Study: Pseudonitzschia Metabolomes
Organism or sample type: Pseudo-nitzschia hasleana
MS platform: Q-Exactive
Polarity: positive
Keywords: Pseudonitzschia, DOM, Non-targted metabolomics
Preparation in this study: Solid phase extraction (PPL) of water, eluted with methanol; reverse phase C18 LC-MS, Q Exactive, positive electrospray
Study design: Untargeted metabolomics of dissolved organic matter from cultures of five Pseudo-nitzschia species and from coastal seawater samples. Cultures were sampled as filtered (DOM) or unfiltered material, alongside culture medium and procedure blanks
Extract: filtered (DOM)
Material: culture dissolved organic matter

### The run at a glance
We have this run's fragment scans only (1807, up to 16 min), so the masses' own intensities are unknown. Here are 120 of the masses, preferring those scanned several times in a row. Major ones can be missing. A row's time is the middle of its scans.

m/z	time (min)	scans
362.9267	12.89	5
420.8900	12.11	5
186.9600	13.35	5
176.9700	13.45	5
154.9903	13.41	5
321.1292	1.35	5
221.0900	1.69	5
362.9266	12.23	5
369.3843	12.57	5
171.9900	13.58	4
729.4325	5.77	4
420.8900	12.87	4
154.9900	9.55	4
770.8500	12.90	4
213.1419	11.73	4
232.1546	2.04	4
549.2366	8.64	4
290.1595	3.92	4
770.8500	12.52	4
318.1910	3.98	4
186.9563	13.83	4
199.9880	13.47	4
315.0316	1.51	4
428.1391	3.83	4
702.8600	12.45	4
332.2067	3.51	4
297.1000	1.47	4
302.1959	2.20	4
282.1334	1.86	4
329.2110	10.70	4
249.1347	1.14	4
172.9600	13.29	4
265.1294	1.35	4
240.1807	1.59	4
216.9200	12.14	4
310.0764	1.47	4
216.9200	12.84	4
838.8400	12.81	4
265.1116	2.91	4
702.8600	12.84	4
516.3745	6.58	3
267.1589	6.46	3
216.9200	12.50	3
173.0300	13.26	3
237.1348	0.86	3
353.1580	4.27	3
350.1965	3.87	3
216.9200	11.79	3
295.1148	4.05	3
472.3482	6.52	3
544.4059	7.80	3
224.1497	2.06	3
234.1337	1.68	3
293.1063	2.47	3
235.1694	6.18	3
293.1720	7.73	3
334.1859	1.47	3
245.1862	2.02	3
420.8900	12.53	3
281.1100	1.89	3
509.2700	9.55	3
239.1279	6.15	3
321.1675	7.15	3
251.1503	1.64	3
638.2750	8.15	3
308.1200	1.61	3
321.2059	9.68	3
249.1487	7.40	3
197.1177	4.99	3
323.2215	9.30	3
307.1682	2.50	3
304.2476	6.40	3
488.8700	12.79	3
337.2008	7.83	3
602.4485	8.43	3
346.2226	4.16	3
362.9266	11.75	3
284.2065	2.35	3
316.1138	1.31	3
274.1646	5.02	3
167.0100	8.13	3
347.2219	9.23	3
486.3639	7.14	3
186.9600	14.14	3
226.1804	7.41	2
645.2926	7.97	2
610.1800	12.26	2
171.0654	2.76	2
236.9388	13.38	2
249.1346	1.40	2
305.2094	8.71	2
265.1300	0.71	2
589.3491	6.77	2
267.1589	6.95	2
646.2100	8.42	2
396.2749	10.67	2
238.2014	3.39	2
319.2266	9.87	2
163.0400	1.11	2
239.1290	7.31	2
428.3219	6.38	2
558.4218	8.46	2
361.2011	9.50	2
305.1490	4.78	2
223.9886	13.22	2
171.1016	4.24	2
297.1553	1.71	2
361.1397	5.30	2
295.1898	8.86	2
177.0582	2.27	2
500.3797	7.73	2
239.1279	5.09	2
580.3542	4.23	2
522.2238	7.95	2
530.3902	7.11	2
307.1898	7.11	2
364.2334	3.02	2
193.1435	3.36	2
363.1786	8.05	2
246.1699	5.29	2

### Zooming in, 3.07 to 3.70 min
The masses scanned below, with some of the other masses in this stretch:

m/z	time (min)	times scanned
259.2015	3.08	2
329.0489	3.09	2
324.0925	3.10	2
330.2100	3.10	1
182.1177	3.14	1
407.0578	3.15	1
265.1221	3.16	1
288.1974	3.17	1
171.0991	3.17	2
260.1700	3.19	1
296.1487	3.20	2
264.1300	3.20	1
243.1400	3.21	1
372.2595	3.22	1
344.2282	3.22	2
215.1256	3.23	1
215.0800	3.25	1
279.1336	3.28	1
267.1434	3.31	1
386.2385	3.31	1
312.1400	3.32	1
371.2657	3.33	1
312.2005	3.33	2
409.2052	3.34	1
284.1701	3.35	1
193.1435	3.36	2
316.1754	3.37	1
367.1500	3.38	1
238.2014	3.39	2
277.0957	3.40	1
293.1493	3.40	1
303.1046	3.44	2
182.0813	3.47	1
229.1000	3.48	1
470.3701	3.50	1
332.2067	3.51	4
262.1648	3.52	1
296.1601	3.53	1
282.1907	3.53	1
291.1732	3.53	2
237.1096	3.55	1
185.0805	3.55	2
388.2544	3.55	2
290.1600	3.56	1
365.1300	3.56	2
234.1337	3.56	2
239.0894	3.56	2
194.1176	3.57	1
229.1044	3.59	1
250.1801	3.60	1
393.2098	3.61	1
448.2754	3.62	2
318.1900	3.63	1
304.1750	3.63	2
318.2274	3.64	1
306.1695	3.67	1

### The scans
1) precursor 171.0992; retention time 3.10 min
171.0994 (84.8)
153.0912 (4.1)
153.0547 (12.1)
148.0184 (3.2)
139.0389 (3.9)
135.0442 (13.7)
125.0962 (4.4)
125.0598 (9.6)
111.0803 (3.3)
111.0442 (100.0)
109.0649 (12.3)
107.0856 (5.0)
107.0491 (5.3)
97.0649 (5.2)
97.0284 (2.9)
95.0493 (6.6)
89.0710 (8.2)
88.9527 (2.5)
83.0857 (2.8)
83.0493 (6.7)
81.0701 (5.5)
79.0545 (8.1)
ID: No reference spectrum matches. Formula: undetermined. Low-mass fragments fit 125.0598 C7H9O2+, 111.0442 C6H7O2+, 97.0649 C6H9O+, 95.0493 C6H7O+.

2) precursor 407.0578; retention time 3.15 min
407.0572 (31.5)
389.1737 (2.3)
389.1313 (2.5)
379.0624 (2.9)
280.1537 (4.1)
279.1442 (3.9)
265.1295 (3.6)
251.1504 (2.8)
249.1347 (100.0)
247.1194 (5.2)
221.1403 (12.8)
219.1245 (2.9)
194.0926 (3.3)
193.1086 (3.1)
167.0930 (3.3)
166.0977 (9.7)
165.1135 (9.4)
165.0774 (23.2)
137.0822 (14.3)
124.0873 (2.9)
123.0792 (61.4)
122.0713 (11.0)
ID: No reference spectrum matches. Formula: undetermined. Low-mass fragments fit 166.0977 C8H12N3O+, 165.1135 C8H13N4+, 137.0822 C6H9N4+, 122.0713 C6H8N3+.

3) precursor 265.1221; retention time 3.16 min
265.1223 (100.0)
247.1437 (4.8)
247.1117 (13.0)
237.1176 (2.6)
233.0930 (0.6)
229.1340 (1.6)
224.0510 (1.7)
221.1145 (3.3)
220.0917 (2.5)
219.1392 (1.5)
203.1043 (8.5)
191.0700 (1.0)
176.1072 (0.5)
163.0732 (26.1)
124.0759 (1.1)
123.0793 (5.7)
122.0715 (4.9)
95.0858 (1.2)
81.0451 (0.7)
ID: Tentative composition C18H17O2+. The call may need more than this one scan.

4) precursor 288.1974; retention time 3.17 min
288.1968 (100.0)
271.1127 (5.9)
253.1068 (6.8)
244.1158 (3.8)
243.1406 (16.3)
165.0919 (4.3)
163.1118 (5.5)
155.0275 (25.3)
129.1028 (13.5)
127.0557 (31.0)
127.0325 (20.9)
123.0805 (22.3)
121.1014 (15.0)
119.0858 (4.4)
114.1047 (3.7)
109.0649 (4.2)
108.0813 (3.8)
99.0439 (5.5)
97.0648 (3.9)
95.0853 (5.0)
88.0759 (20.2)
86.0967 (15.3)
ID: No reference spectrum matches. Formula: undetermined. Mass differences fit C2H7N to 243.1406. Low-mass fragments fit 163.1118 C11H15O+, 123.0805 C8H11O+, 121.1014 C9H13+, 119.0858 C9H11+, 109.0649 C7H9O+, 108.0813 C7H10N+, 99.0439 C5H7O2+, 97.0648 C6H9O+, 95.0853 C7H11+, 88.0759 C4H10NO+, 86.0967 C5H12N+. Often a marker: 86.0967 (leucine or isoleucine immonium); isomers are possible.

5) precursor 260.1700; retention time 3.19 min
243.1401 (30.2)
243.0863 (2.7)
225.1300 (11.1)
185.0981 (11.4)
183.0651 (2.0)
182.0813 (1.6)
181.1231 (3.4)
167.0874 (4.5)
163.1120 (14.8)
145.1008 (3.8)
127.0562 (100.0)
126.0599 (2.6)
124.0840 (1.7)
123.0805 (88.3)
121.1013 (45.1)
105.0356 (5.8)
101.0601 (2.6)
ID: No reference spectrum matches. Formula: undetermined.

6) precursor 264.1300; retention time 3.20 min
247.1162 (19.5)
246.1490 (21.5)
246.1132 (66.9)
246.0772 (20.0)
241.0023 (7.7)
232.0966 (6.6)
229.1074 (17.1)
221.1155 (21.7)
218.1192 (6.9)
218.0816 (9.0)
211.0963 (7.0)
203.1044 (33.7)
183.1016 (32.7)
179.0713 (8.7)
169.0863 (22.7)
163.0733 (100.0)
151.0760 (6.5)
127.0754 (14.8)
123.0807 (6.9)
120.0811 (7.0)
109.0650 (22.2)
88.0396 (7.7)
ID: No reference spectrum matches. Formula: undetermined. Low-mass fragments fit 127.0754 C7H11O2+.

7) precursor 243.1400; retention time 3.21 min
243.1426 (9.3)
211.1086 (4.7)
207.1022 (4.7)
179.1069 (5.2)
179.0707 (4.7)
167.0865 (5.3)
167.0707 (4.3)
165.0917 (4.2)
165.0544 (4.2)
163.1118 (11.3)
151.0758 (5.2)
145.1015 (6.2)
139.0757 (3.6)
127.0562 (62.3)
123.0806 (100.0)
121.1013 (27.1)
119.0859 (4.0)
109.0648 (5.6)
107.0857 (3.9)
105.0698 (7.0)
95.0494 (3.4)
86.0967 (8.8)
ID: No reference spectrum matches. Formula: undetermined. Low-mass fragments fit 151.0758 C9H11O2+, 145.1015 C11H13+, 123.0806 C8H11O+, 121.1013 C9H13+, 109.0648 C7H9O+.

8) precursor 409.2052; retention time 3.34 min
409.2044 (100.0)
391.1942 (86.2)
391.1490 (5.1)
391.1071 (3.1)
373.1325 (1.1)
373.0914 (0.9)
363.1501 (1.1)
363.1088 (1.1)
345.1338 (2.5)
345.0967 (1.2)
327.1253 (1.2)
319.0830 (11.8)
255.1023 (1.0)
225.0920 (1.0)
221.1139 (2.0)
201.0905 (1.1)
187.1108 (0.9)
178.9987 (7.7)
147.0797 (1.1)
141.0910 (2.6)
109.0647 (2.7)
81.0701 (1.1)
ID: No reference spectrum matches. Formula: undetermined. Mass differences fit H2O to 391.1942.

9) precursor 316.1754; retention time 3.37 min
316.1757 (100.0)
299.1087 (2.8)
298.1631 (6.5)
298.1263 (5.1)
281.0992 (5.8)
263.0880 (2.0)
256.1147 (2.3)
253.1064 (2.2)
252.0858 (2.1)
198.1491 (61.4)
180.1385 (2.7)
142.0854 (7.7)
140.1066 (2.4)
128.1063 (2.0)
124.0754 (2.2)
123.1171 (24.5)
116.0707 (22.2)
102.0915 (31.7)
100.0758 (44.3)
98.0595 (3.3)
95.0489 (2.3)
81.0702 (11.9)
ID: Likely formula C15H25NO6 ([M+H]+, ion C15H26NO6+). Estimated probability 0.91.
Chance of each structure for C15H25NO6 [M+H]+:
- CC1(C)CC(OC(=O)CCC(=O)O)CC(C)(C)N1CC(=O)O (in silico), p=17%
- C=CC(=O)OCCOC(=O)OC1CC(C)(C)N(O)C(C)(C)C1, p=5%
- other, p=78%
Assigned peaks:
- 81.0702 C6H9+
- 98.0595 C5H8NO+
- 100.0758 C5H10NO+
- 102.0915 C5H12NO+
- 116.0707 C5H10NO2+
- 123.1171 C9H15+
- 180.1385 C11H18NO+
- 198.1491 C11H20NO2+
- 316.1757 C15H26NO6+ precursor

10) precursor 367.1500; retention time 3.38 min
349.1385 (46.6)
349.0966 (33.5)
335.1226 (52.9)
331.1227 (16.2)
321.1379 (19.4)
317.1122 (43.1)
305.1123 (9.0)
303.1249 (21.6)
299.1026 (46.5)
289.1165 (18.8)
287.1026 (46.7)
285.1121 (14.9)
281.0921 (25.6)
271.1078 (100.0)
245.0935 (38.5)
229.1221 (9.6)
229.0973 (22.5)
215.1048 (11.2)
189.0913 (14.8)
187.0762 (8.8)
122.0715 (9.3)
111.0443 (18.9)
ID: Likely formula C17H22N2O7 ([M+H]+, ion C17H23N2O7+). Estimated probability 0.88.
Assigned peaks:
- 111.0443 C6H7O2+
- 187.0762 C12H11O2+
- 189.0913 C12H13O2+
- 229.0973 C13H13N2O2+
- 229.1221 C15H17O2+
- 271.1078 C15H15N2O3+
- 281.0921 C16H13N2O3+
- 287.1026 C15H15N2O4+
- 289.1165 C12H19NO7+•
- 299.1026 C16H15N2O4+
- 349.1385 C17H21N2O6+ (H2O lost)

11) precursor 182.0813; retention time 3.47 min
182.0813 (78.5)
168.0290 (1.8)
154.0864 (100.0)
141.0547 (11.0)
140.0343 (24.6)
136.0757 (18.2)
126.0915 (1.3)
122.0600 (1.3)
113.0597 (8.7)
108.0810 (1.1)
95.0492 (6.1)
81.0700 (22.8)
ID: The ion is C9H12NO3+. Estimated probability 0.99.
Assigned peaks:
- 81.0700 C6H9+
- 95.0492 C6H7O+ (C3H5NO2 lost)
- 113.0597 C6H9O2+ (C3H3NO lost)
- 136.0757 C8H10NO+ (CH2O2 lost)
- 140.0343 C6H6NO3+ (C3H6 lost)
- 141.0547 C7H9O3+ (C2H3N lost)
- 154.0864 C8H12NO2+ (CO lost)
- 182.0813 C9H12NO3+ precursor

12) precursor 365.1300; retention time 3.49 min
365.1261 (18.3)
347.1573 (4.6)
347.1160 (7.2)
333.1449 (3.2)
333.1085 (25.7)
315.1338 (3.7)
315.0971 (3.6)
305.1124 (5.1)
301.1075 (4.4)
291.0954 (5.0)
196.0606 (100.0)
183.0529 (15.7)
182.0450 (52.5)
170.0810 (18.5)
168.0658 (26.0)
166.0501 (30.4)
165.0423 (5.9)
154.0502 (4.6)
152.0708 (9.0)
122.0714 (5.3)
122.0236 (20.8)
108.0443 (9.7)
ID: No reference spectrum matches. Formula: undetermined. Low-mass fragments fit 170.0810 C8H12NO3+, 168.0658 C8H10NO3+, 152.0708 C8H10NO2+, 122.0714 C6H8N3+, 108.0443 C6H6NO+.

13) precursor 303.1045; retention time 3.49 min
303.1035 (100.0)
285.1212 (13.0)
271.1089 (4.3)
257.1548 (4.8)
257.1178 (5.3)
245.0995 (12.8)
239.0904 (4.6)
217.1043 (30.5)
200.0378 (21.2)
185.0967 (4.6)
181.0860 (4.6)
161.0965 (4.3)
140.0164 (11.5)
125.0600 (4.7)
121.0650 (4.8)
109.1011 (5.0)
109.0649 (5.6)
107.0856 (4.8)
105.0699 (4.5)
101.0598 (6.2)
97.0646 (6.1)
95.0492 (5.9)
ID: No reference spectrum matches. Formula: undetermined. Mass differences fit C3H2O3 to 217.1043. Low-mass fragments fit 125.0600 C7H9O2+, 121.0650 C8H9O+, 109.1011 C8H13+, 109.0649 C7H9O+, 107.0856 C8H11+, 105.0699 C8H9+, 101.0598 C5H9O2+, 97.0646 C6H9O+, 95.0492 C6H7O+.

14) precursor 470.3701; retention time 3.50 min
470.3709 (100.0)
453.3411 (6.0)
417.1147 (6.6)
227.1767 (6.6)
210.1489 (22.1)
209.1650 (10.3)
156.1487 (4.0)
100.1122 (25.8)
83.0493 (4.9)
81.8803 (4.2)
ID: Tentative composition C24H48N5O4+. Estimated probability 0.80.
Assigned peaks:
- 83.0493 C5H7O+
- 100.1122 C6H14N+
- 209.1650 C12H21N2O+
- 210.1489 C12H20NO2+
- 470.3709 C24H48N5O4+ precursor

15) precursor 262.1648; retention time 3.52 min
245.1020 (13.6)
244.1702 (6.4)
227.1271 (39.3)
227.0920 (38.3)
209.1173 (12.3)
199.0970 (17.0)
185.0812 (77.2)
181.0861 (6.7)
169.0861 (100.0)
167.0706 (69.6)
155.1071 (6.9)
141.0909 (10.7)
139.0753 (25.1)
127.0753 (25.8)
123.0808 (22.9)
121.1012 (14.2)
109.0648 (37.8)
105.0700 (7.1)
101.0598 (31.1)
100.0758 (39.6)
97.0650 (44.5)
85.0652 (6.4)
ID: Tentative composition C12H24NO5+. Estimated probability 0.83.
Assigned peaks:
- 85.0652 C5H9O+
- 97.0650 C6H9O+
- 101.0598 C5H9O2+
- 105.0700 C8H9+
- 109.0648 C7H9O+
- 121.1012 C9H13+
- 123.0808 C8H11O+
- 127.0753 C7H11O2+
- 139.0753 C8H11O2+
- 141.0909 C8H13O2+
- 155.1071 C9H15O2+
- 167.0706 C9H11O3+
- 169.0861 C9H13O3+
- 181.0861 C10H13O3+
- 185.0812 C9H13O4+
- 199.0970 C10H15O4+
- 209.1173 C12H17O3+ (2 H2O + NH3 lost)
- 227.1271 C12H19O4+ (H2O + NH3 lost)

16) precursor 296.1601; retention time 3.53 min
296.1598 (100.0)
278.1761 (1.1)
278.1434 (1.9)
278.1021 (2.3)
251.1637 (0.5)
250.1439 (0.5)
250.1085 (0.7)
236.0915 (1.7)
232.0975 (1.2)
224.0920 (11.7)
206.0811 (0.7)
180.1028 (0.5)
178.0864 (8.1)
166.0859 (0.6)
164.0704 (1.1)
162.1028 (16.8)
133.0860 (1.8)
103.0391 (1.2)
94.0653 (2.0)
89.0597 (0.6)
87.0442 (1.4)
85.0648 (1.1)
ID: Reads as metal adduct ion. Estimated probability 0.56.

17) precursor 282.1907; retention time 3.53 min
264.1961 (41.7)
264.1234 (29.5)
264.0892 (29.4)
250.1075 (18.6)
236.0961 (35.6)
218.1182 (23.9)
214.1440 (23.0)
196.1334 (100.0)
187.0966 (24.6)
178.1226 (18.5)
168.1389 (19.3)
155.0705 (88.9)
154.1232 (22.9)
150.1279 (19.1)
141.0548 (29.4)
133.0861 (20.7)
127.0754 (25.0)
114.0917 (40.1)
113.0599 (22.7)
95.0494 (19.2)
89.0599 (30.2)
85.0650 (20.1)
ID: Tentative composition C12H28NO6+. This scan alone may not settle the call. Estimated probability 0.79.
Assigned peaks:
- 85.0650 C5H9O+
- 89.0599 C4H9O2+
- 95.0494 C6H7O+
- 113.0599 C6H9O2+
- 127.0754 C7H11O2+
- 133.0861 C6H13O3+
- 141.0548 C7H9O3+
- 150.1279 C10H16N+
- 154.1232 C9H16NO+
- 155.0705 C8H11O3+
- 168.1389 C10H18NO+
- 178.1226 C11H16NO+
- 187.0966 C9H15O4+
- 196.1334 C11H18NO2+
- 214.1440 C11H20NO3+

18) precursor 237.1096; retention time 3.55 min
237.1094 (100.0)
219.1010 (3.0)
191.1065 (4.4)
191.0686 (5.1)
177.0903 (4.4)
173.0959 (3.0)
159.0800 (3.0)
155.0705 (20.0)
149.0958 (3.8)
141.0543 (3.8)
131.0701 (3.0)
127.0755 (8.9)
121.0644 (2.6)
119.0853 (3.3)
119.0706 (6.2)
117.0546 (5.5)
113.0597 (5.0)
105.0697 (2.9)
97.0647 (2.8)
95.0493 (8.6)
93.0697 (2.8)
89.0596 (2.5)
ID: Likely formula C11H18O4 ([M+Na]+, ion C11H18NaO4+). Estimated probability 0.81.
Assigned peaks:
- 89.0596 C4H9O2+
- 93.0697 C7H9+
- 95.0493 C6H7O+
- 97.0647 C6H9O+
- 105.0697 C8H9+
- 113.0597 C6H9O2+
- 117.0546 C5H9O3+
- 119.0706 C5H11O3+
- 119.0853 C9H11+
- 121.0644 C8H9O+
- 127.0755 C7H11O2+
- 131.0701 C6H11O3+
- 141.0543 C7H9O3+ (C4H9NaO lost)
- 149.0958 C10H13O+
- 155.0705 C8H11O3+ (C3H7NaO lost)
- 159.0800 C11H11O+
- 177.0903 C11H13O2+
- 191.0686 C9H12NaO3+ (C2H6O lost)
- 237.1094 C11H18NaO4+ precursor

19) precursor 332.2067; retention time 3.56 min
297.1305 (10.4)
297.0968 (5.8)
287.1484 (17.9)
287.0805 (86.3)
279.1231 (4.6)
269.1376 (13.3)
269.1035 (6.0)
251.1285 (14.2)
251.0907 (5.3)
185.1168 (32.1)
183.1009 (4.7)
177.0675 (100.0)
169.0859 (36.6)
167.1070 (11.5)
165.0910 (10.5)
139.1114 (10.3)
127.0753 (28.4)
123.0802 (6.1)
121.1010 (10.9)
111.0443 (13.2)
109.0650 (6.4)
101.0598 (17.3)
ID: Tentative composition C16H30NO6+. This scan alone may not settle the call.

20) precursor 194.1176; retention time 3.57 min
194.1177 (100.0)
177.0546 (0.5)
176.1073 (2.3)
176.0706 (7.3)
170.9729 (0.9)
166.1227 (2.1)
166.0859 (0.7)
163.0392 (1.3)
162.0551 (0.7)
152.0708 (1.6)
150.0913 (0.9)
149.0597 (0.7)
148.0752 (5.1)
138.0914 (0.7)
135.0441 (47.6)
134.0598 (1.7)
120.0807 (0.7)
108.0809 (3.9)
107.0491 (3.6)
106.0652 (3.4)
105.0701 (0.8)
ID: Likely formula C11H15NO2 ([M+H]+, ion C11H16NO2+). Estimated probability 0.84.
Chance of each structure for C11H15NO2 [M+H]+:
- 2-phenyl-2-(propylamino)acetic acid, CCCNC(C(=O)O)c1ccccc1, p=13%
- 2-phenyl-2-(trimethylazaniumyl)acetate, C[N+](C)(C)C(C(=O)[O-])c1ccccc1, p=7%
- other, p=80%
Assigned peaks:
- 106.0652 C7H8N+ (C4H8O2 lost)
- 107.0491 C7H7O+ (C4H9NO lost)
- 108.0809 C7H10N+ (C4H6O2 lost)
- 135.0441 C8H7O2+ (C3H9N lost)
- 148.0752 C9H10NO+ (C2H6O lost)
- 166.1227 C10H16NO+ (CO lost)
- 176.1073 C11H14NO+ (H2O lost)
- 194.1177 C11H16NO2+ precursor

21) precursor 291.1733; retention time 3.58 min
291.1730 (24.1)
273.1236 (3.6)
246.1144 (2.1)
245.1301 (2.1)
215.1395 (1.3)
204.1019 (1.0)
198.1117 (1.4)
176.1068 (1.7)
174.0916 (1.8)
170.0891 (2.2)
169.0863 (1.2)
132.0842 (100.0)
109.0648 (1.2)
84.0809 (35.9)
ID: Likely formula C13H26N2O3S ([M+H]+, ion C13H27N2O3S+). Estimated probability 0.99. Class: Carboxylic acids and derivatives.
Assigned peaks:
- 84.0809 C5H10N+
- 132.0842 C6H14NS+
- 291.1730 C13H27N2O3S+ precursor

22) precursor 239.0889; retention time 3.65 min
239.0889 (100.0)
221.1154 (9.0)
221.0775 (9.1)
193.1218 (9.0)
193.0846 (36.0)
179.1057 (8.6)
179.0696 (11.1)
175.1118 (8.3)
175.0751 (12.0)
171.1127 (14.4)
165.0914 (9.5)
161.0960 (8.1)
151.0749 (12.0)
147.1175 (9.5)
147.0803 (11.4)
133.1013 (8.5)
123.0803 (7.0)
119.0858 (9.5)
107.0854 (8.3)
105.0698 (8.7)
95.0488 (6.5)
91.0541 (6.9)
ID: Tentative composition C10H16NaO5+. Estimated probability 0.58.
Assigned peaks:
- 91.0541 C7H7+
- 95.0488 C6H7O+
- 105.0698 C8H9+
- 107.0854 C8H11+
- 119.0858 C9H11+
- 123.0803 C8H11O+
- 147.0803 C10H11O+
- 151.0749 C9H11O2+
- 165.0914 C10H13O2+
- 179.0696 C10H11O3+
- 193.0846 C9H14NaO3+ (CH2O2 lost)
- 239.0889 C10H16NaO5+ precursor

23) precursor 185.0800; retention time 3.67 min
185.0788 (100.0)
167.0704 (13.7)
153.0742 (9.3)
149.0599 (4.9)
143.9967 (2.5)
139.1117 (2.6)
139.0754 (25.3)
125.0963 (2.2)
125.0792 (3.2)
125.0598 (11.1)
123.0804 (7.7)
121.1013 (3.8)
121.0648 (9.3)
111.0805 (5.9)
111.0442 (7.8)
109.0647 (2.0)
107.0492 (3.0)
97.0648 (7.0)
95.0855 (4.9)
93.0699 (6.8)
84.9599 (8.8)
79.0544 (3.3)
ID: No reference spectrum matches. Formula: undetermined. Mass differences fit H2O to 167.0704, CH2O2 to 139.0754, C2H4O2 to 125.0598, CH2O2 + H2O to 121.0648. Low-mass fragments fit 125.0963 C8H13O+, 125.0598 C7H9O2+, 123.0804 C8H11O+, 121.0648 C8H9O+, 111.0805 C7H11O+, 111.0442 C6H7O2+, 109.0647 C7H9O+, 107.0492 C7H7O+, 97.0648 C6H9O+, 95.0855 C7H11+, 93.0699 C7H9+, 79.0544 C6H7+.

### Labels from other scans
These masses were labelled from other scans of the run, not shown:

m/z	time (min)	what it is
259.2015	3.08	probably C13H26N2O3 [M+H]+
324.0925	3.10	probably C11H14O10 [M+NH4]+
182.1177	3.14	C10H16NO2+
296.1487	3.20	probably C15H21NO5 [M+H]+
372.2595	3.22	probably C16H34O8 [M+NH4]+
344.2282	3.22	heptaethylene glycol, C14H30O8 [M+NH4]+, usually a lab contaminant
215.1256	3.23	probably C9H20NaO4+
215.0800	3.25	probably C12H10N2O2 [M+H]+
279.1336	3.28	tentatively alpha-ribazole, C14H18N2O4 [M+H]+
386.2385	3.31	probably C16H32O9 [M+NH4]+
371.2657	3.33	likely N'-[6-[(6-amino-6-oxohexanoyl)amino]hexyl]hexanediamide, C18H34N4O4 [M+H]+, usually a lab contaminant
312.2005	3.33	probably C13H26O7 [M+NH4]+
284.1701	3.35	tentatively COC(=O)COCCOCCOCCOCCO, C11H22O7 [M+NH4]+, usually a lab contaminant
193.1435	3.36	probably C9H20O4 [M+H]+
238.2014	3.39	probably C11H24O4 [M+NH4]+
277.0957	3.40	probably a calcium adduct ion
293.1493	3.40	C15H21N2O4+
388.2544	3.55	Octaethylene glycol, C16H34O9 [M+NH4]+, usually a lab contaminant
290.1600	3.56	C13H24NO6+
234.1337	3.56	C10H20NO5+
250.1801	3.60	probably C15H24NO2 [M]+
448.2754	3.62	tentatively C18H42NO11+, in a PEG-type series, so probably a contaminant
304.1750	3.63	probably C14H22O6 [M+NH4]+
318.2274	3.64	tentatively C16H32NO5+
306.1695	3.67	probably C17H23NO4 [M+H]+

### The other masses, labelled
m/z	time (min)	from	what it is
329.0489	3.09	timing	probably [M+Na]+ of the molecule that gives 324.0925 (C11H14O10)
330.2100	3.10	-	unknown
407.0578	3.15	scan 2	unknown
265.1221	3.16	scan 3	tentatively C18H17O2+
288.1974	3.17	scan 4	unknown
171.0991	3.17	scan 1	unknown
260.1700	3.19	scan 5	unknown
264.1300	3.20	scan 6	unknown
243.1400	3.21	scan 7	unknown
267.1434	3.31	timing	probably [M+H]+ of the molecule that gives 284.1701 (tentatively COC(=O)COCCOCCOCCOCCO), usually a lab contaminant
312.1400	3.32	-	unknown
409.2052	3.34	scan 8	unknown
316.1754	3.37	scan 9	probably C15H25NO6 [M+H]+
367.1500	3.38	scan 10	probably C17H22N2O7 [M+H]+
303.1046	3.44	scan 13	unknown
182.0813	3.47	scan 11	C9H12NO3+
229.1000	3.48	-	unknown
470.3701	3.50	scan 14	tentatively C24H48N5O4+
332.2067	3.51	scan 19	tentatively C16H30NO6+
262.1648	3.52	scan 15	tentatively C12H24NO5+
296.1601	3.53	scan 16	probably a metal adduct ion
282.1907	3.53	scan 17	tentatively C12H28NO6+
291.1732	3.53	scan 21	probably C13H26N2O3S [M+H]+
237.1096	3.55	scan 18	probably C11H18O4 [M+Na]+
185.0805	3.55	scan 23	unknown
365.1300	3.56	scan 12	unknown
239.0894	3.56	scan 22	tentatively C10H16NaO5+
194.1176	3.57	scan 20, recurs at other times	probably C11H15NO2 [M+H]+ (perhaps background, or a peak's tail)
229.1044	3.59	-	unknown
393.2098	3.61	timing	probably [M+Na]+ of the molecule that gives 388.2544 (Octaethylene glycol), usually a lab contaminant
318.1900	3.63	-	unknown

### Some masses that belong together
- At 3.10 min, 2 masses probably come from one molecule, C11H14O10: 324.0925 [M+NH4]+ and 329.0489 [M+Na]+.
- At 3.35 min, 2 masses probably come from one molecule, tentatively COC(=O)COCCOCCOCCOCCO (C11H22O7), usually a lab contaminant: 284.1701 [M+NH4]+ and 267.1434 [M+H]+.
- At 3.55 min, 2 masses probably come from one molecule, Octaethylene glycol (C16H34O9), usually a lab contaminant: 388.2544 [M+NH4]+ and 393.2098 [M+Na]+.